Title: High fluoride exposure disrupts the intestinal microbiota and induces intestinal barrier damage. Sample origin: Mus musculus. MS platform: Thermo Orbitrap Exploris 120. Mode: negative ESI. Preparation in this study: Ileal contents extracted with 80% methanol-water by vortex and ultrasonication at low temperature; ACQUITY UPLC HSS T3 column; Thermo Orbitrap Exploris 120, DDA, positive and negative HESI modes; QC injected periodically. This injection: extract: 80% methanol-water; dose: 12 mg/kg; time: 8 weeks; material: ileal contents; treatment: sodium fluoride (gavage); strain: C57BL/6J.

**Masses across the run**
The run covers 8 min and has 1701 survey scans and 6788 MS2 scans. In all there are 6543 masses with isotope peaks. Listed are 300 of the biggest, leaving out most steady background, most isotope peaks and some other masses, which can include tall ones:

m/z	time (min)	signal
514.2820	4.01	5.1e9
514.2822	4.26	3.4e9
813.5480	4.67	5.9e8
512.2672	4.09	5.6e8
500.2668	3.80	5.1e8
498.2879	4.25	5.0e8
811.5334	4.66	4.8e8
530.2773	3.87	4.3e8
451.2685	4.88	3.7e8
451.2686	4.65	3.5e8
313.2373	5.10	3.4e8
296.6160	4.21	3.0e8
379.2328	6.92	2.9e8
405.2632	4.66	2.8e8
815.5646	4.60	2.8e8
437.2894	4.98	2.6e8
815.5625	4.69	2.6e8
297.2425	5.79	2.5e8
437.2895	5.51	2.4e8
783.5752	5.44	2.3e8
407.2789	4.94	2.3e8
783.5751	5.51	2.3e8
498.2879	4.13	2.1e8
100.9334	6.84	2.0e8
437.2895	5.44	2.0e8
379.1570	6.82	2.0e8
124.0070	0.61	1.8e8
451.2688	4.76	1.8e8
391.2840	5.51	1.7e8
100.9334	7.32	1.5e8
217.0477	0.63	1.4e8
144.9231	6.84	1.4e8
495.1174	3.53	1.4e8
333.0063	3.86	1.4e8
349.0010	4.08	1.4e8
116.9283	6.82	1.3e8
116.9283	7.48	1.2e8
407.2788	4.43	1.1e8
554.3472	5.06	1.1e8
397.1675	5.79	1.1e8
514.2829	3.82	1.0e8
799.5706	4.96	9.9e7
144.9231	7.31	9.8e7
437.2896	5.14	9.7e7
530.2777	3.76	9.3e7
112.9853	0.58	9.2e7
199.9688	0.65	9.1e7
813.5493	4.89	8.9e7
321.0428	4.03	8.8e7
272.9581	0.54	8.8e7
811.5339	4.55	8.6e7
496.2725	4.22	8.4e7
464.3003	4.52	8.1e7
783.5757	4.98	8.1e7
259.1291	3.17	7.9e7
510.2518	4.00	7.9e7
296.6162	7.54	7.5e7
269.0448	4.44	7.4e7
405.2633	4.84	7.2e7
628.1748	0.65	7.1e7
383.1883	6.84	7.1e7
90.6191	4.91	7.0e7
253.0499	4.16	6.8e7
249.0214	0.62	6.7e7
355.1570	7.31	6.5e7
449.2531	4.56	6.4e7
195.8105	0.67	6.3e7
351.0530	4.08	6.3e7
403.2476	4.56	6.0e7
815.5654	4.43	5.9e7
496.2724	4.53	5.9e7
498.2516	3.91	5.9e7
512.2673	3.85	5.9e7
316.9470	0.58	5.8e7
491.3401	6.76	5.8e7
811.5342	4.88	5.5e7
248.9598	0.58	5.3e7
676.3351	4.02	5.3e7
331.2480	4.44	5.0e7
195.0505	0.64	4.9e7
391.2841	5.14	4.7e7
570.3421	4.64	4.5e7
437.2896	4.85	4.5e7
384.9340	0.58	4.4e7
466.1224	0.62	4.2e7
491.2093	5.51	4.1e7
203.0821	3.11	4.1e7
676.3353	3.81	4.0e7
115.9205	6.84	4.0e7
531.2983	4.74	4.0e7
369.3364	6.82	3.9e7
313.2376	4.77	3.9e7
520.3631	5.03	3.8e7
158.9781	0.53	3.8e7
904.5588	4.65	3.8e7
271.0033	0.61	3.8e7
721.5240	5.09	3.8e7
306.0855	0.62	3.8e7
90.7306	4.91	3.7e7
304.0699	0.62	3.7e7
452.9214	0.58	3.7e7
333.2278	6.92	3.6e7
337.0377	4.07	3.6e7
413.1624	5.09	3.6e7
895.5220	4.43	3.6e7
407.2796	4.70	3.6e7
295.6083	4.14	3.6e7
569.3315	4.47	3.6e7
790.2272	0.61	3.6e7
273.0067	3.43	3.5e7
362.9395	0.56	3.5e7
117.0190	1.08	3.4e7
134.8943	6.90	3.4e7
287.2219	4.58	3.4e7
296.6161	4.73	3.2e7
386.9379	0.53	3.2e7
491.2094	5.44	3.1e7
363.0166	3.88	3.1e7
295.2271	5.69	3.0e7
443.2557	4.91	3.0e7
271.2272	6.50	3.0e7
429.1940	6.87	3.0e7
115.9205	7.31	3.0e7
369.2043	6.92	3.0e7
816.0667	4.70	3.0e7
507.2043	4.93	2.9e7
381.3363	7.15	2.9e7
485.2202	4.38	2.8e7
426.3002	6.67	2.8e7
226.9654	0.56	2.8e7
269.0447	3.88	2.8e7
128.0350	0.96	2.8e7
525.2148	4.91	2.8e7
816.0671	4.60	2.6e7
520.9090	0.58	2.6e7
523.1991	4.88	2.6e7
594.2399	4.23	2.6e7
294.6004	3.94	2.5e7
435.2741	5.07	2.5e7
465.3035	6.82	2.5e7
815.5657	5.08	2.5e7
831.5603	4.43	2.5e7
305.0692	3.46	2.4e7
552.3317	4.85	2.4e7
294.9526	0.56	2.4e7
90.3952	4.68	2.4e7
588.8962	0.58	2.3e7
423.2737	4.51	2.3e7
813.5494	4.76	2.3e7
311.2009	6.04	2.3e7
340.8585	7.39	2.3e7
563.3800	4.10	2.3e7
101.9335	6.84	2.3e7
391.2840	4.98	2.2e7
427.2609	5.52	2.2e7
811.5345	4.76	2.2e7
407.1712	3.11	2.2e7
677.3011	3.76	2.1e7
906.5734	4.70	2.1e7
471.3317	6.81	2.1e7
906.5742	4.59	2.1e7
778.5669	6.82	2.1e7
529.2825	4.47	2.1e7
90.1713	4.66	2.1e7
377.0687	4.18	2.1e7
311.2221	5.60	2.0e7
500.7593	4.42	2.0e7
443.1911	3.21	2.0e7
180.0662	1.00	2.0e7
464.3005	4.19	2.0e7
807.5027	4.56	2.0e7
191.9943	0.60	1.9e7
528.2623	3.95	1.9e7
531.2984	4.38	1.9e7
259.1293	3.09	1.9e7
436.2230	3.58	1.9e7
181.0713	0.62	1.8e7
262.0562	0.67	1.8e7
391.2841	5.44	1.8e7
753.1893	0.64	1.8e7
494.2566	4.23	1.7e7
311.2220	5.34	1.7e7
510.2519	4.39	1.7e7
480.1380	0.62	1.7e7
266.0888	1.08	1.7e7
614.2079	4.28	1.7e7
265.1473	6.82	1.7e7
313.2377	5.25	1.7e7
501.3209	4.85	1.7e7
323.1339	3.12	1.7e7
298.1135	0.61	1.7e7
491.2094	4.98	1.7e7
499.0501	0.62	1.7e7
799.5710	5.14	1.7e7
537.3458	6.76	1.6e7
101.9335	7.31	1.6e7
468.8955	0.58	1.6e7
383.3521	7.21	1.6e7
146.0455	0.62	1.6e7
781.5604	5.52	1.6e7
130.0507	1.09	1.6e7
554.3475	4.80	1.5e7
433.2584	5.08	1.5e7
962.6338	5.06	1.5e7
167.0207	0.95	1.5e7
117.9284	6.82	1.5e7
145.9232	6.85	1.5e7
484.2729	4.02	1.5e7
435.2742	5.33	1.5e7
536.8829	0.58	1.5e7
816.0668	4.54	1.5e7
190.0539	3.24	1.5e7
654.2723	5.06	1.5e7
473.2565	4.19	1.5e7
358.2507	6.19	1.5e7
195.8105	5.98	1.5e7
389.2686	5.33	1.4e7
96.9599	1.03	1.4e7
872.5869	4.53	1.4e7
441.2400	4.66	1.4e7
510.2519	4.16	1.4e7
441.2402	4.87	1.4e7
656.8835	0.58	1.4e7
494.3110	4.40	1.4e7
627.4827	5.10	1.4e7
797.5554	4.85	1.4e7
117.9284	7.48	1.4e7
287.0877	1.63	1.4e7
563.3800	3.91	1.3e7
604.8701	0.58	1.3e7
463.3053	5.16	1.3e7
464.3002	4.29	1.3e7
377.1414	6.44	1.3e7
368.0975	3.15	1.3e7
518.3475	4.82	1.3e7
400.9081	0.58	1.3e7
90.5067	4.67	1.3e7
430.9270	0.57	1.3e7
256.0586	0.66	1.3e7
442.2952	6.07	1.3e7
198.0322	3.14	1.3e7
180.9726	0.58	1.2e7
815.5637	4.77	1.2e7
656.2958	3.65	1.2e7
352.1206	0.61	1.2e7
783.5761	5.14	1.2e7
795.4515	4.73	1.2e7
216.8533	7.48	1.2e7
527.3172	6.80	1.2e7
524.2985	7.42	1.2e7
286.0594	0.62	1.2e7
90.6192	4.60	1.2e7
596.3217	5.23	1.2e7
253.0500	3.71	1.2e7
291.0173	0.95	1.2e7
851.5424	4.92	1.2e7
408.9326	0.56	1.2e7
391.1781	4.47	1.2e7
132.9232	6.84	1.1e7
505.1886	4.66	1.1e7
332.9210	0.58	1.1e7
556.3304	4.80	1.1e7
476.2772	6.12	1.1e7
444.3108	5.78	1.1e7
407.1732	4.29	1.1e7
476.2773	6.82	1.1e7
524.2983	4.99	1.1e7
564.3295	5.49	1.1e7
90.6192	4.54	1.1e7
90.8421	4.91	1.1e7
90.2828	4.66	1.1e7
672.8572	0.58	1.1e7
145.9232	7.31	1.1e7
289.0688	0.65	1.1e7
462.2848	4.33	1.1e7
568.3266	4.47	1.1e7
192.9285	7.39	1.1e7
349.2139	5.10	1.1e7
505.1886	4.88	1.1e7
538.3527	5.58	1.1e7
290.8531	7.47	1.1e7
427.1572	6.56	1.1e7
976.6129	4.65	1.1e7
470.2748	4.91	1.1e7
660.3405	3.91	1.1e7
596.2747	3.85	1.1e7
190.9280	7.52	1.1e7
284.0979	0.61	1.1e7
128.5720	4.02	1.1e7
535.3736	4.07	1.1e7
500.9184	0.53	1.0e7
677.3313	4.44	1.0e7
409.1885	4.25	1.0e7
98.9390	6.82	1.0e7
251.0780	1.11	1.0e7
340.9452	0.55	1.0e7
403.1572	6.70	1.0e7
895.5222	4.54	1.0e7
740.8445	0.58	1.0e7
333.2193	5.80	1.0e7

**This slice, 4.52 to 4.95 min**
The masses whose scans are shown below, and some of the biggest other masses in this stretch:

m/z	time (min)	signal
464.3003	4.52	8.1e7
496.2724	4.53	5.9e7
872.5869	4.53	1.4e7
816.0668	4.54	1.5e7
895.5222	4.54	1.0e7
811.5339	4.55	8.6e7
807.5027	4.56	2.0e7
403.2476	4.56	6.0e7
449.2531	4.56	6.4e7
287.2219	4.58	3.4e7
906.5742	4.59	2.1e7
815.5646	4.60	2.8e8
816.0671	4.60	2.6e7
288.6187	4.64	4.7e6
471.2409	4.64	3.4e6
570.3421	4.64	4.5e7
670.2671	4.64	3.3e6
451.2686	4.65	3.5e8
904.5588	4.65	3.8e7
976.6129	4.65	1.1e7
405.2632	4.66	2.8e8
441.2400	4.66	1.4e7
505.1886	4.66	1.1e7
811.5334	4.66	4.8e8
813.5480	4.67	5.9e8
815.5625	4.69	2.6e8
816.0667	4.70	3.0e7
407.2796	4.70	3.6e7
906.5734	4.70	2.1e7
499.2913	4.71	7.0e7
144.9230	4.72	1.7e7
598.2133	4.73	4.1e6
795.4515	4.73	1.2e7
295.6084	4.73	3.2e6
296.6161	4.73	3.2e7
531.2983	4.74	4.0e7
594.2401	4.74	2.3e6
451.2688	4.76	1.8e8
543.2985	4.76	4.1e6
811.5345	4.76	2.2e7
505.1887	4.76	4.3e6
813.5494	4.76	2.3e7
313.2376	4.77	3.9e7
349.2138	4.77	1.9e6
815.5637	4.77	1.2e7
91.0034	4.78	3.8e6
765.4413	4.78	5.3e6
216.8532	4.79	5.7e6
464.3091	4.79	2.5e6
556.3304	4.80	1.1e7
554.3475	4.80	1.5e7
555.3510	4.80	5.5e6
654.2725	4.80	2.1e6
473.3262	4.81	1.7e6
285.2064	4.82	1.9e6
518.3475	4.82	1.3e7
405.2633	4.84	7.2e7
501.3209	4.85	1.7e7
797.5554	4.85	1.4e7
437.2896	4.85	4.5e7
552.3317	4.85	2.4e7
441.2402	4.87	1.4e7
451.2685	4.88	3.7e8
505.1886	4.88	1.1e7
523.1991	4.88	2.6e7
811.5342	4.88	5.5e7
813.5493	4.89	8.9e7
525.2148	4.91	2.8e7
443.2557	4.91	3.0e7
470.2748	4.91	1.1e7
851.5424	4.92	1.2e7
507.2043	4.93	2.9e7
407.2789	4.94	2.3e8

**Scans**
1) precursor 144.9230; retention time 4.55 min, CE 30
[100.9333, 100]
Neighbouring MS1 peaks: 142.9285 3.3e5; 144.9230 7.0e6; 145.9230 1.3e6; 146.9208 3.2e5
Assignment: Likely inorganic or metal-containing ion. This scan alone may not settle the call.

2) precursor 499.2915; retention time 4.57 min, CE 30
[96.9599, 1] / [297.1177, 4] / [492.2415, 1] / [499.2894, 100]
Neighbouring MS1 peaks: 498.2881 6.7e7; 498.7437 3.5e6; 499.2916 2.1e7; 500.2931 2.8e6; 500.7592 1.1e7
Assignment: Ion formula probably C26H44NO6S-. What was isolated is the M+1 isotope of that ion.

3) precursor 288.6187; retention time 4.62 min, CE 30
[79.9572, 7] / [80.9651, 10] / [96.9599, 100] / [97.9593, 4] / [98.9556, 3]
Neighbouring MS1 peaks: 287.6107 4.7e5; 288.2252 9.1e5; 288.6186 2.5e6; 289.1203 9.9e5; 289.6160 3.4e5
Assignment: Likely multiply charged ion. This ion alone may not settle the call.

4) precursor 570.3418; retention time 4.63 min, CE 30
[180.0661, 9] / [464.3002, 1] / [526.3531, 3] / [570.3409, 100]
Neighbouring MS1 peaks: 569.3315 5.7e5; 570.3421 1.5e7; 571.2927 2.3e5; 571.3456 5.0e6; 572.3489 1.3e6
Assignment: [M-H]- of C33H49NO7; probably Tyr-CA, CC(CCC(=O)NC(Cc1ccc(O)cc1)C(=O)O)C1CCC2C3C(O)CC4CC(O)CCC4(C)C3CC(O)C12C or a near isomer.
Peak assignments: 180.0661: C9H10NO3-; 464.3002: C26H42NO6-; 526.3531: C32H48NO5-; 570.3409: C33H48NO7- precursor
Possible structures for C33H49NO7 [M-H]- (probability): Tyr-CA, CC(CCC(=O)NC(Cc1ccc(O)cc1)C(=O)O)C1CCC2C3C(O)CC4CC(O)CCC4(C)C3CC(O)C12C: 0.10; Tyr-aMCA, CC(CCC(=O)NC(Cc1ccc(O)cc1)C(=O)O)C1CCC2C3C(O)C(O)C4CC(O)CCC4(C)C3CCC12C (in silico): 0.05; CC(CCC(=O)NC(Cc1ccc(O)cc1)C(=O)O)C1C(O)CC2C3C(O)CC4CC(O)CCC4(C)C3CCC21C (in silico): 0.03; not listed: 0.82

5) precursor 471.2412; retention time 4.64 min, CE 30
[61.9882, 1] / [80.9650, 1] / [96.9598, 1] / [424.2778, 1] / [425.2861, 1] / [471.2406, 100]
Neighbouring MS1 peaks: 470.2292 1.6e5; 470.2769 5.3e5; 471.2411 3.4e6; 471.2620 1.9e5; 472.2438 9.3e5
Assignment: Ion formula probably C24H39O7S-.

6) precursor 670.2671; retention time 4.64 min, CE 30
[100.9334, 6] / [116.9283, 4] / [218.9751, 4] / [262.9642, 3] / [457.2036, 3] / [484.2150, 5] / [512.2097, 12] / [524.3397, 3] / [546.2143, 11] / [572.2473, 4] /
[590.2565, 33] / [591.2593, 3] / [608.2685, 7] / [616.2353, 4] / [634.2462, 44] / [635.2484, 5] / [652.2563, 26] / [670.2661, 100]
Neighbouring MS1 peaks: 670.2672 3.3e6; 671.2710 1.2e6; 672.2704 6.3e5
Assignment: Mass differences fit H2O to 652.2563, 2 H2O to 634.2462.

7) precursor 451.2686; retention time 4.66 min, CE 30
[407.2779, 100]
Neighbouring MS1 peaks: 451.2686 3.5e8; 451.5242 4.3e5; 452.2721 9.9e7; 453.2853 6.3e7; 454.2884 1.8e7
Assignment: Ion formula probably C25H39O7-.

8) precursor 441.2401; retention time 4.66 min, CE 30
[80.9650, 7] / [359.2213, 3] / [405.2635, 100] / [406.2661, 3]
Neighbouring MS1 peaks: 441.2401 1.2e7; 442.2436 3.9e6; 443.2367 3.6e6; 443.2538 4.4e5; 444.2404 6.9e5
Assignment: Elutes with scan 7, and the two masses fit one molecule, C24H38O5, as [M+HCOO]- there and [M+Cl]- here. That would make the ion C24H38ClO5-.
Peak assignments: 405.2635: C24H37O5-
Possible structures for C24H38O5 [M+Cl]- (probability): 3-Dehydrocholic acid, CC(CCC(=O)O)C1CCC2C3C(O)CC4CC(=O)CCC4(C)C3CC(O)C12C: 0.20; not listed: 0.80

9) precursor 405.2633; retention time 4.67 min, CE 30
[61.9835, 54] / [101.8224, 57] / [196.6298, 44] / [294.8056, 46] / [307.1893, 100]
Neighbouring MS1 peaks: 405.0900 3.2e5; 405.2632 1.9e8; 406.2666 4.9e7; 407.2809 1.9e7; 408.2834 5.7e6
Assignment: Elutes with scan 8, and together they fit one molecule, C24H38O5, as [M+Cl]- there and [M-H]- here. So this ion is probably C24H37O5-.

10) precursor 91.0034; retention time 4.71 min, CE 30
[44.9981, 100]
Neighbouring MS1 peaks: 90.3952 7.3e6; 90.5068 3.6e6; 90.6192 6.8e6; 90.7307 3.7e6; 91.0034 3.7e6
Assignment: Composition C2H3O4-; not identified further. This scan alone may not settle the call. The spectrum may be mixed.
Peak assignments: 44.9981: CHO2-

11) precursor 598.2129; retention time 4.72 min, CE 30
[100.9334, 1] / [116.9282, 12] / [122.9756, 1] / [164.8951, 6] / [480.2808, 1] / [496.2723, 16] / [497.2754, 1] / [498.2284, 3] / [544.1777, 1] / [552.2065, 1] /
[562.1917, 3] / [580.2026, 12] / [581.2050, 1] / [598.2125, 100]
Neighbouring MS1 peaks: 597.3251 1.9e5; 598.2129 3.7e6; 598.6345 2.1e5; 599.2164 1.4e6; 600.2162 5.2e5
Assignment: Mass differences fit H2O to 580.2026, 2 H2O to 562.1917.

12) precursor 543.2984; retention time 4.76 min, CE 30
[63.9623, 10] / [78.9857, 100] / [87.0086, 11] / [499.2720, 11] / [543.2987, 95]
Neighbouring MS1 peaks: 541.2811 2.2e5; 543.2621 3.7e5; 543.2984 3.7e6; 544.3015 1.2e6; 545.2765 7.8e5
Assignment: Tentative formulas, best first: C28H47O8S- 0.82. Top candidate: [M-H]- of C28H48O8S. Under C28H47O8S-: fragment formulas: 499.2720 C26H43O7S-, 87.0086 C3H3O3-, 78.9857 CH3O2S-.

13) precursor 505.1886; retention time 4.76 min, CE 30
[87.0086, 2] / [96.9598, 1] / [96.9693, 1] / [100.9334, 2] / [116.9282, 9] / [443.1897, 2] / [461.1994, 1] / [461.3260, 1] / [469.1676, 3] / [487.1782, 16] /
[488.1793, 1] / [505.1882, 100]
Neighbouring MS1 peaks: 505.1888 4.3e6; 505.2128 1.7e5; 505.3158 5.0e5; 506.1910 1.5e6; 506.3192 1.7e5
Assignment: Mass differences fit H2O to 487.1782, 2 H2O to 469.1676.

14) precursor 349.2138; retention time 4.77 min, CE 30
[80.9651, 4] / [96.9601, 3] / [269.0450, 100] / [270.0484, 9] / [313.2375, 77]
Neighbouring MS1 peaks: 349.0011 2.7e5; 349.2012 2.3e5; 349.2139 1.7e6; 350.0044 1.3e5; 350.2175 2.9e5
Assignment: C18H34ClO4-; most likely C18H34O4 as [M+Cl]-. No structure assigned.

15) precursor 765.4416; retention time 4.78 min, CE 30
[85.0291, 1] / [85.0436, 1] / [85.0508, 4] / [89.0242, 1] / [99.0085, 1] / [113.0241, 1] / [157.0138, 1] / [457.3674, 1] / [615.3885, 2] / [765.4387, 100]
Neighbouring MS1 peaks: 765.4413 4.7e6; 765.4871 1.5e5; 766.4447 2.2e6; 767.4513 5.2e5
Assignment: Composition C41H65O13-; not identified further.
Peak assignments: 85.0291: C4H5O2-; 89.0242: C3H5O3-; 99.0085: C4H3O3-; 113.0241: C5H5O3-; 157.0138: C6H5O5-; 457.3674: C30H49O3-; 615.3885: C36H55O8-; 765.4387: C41H65O13- precursor

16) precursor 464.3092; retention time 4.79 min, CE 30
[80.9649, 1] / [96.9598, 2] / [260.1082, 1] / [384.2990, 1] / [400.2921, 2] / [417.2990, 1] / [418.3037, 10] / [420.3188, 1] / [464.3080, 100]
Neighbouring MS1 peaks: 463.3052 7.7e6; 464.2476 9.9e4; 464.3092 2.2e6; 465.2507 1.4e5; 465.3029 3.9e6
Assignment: Ion formula probably C27H43O6-. What was isolated is the M+1 isotope of that ion.

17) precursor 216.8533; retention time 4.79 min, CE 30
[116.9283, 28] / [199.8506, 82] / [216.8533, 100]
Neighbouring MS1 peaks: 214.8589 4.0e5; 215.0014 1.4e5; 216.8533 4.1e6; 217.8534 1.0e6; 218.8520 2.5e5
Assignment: Likely inorganic or metal-containing ion.

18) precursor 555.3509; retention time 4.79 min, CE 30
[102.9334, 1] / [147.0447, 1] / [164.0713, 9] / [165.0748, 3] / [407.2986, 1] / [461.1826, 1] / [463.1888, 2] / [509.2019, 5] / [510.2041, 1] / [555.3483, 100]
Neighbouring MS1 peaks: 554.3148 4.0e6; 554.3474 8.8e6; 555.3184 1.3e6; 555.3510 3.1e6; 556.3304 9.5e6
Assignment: Ion formula probably C33H48NO6-. What was isolated is the M+1 isotope of that ion.

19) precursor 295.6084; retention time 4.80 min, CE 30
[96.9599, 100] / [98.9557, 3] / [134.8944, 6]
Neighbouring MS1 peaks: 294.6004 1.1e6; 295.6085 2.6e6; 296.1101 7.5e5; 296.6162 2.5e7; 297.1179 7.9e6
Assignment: Likely inorganic or metal-containing ion.

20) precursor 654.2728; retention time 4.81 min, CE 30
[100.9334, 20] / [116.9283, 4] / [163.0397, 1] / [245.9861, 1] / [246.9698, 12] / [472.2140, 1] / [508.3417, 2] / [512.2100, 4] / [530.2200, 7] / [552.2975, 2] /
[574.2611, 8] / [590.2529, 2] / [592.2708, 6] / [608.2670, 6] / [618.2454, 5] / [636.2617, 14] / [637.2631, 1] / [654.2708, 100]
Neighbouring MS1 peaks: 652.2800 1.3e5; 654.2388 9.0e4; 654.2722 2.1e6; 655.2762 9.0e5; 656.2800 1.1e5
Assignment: Mass differences fit H2O to 636.2617, CH2O2 to 608.2670.

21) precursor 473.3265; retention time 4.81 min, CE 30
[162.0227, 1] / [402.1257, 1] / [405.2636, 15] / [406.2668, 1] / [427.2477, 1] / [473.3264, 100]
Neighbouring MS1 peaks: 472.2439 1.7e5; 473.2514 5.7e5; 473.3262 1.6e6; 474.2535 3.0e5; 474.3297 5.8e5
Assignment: Ion formula probably C29H45O5-.
Peak assignments: 405.2636: C24H37O5-; 473.3264: C29H45O5- precursor

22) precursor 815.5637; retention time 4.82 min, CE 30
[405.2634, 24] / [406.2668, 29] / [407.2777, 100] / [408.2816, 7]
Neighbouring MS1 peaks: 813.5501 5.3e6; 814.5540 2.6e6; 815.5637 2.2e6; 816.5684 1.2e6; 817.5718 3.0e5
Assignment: Ion formula probably C48H79O10-.

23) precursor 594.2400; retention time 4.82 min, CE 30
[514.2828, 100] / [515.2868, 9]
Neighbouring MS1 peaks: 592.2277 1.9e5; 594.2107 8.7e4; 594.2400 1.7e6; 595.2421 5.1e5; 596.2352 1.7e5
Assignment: Ion formula probably C26H44NO10S2-.
Peak assignments: 514.2828: C26H44NO7S-

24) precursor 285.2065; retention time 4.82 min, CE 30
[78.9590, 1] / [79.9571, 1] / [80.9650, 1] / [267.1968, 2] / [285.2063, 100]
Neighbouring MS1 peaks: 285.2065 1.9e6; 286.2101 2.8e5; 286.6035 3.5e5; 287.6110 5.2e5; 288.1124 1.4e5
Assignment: C16H29O4-; most likely C16H30O4 as [M-H]-. No structure assigned.

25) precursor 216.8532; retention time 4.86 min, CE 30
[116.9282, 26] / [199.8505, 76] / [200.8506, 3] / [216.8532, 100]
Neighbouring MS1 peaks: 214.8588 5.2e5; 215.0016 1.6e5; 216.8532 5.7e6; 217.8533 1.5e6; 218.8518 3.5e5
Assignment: Likely inorganic or metal-containing ion.

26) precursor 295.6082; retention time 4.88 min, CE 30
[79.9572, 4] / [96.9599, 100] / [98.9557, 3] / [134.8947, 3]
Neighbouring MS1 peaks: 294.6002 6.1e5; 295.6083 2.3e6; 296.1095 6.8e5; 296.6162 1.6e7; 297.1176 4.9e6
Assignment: Likely inorganic or metal-containing ion.

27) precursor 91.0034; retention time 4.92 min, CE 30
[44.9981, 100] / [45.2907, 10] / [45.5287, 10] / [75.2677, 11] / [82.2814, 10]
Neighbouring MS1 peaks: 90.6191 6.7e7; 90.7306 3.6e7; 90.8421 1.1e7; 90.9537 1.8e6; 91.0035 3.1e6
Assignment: Composition C2H3O4-; not identified further. This scan alone may not settle the call. The spectrum may be mixed.
Peak assignments: 44.9981: CHO2-

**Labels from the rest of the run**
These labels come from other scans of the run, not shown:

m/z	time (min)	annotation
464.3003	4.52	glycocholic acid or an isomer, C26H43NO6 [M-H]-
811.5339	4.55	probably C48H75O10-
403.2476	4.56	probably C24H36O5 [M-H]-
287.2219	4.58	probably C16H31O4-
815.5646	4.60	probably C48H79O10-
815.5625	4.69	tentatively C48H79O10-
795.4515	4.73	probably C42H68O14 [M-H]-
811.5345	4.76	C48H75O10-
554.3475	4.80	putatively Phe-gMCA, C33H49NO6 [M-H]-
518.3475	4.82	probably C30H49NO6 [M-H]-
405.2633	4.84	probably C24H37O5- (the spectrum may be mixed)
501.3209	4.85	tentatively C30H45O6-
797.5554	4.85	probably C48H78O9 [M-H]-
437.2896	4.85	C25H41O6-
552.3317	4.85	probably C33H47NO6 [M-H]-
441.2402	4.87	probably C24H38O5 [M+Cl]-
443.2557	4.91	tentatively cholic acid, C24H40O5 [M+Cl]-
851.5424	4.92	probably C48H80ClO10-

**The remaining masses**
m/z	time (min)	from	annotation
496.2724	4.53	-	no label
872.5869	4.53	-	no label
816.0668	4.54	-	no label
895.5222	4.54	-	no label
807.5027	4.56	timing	probably [2M-H]- of the molecule that gives 403.2476 (C24H36O5)
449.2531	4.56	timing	probably [M+HCOO]- of the molecule that gives 403.2476 (C24H36O5)
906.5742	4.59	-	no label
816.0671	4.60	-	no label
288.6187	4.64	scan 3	probably a multiply charged ion
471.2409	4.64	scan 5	tentatively C24H39O7S-
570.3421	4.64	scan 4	likely Tyr-CA or an isomer, C33H49NO7 [M-H]-
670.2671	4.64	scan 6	no label
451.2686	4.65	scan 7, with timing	probably [M+HCOO]- of the molecule that gives 441.2400 (C24H38O5)
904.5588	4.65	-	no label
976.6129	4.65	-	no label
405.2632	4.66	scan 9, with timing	probably [M-H]- of the molecule that gives 441.2400 (C24H38O5)
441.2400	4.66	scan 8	probably C24H38O5 [M+Cl]-
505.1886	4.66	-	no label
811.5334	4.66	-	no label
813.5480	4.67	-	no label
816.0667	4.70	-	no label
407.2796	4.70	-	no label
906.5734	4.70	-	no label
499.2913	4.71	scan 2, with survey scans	probably an isotope peak of 498.2879
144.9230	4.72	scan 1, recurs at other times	probably an inorganic or metal-containing ion (perhaps background, or a peak's tail)
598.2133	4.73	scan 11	no label
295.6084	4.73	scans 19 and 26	probably an inorganic or metal-containing ion
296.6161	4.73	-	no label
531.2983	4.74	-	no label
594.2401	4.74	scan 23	tentatively C26H44NO10S2-
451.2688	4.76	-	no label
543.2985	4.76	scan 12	no label
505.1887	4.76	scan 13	no label
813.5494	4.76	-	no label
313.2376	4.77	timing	probably [M-H]- of the molecule that gives 349.2138 (C18H34O4)
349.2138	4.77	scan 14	probably C18H34O4 [M+Cl]-
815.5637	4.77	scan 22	tentatively C48H79O10-
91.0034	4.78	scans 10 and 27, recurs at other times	probably C2H3O4- (the spectrum may be mixed) (perhaps background, or a peak's tail)
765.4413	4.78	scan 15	C41H65O13-
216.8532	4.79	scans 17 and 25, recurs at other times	probably an inorganic or metal-containing ion (perhaps background, or a peak's tail)
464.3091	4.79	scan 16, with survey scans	probably an isotope peak of 463.3053
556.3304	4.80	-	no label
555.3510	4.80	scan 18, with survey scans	probably an isotope peak of 554.3475
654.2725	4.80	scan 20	no label
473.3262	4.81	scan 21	tentatively C29H45O5-
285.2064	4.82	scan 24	probably C16H30O4 [M-H]-
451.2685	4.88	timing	probably [M+HCOO]- of the molecule that gives 441.2402 (C24H38O5)
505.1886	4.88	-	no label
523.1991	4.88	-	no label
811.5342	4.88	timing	probably [2M-H]- of the molecule that gives 441.2402 (C24H38O5)
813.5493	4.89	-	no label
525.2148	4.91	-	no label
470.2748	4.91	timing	probably [M+NO3]- of the molecule that gives 443.2557 (tentatively cholic acid)
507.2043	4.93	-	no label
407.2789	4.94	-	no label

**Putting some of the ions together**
- At 4.56 min, 3 masses probably come from one molecule, C24H36O5: 403.2476 [M-H]-, 449.2531 [M+HCOO]- and 807.5027 [2M-H]-.
- At 4.66 min, 3 masses probably come from one molecule, C24H38O5: 441.2400 [M+Cl]-, 405.2632 [M-H]- and 451.2686 [M+HCOO]-.
- At 4.77 min, 2 masses probably come from one molecule, C18H34O4: 349.2138 [M+Cl]- and 313.2376 [M-H]-.
- At 4.87 min, 3 masses probably come from one molecule, C24H38O5: 441.2402 [M+Cl]-, 451.2685 [M+HCOO]- and 811.5342 [2M-H]-.
- At 4.91 min, 2 masses probably come from one molecule, tentatively cholic acid (C24H40O5): 443.2557 [M+Cl]- and 470.2748 [M+NO3]-.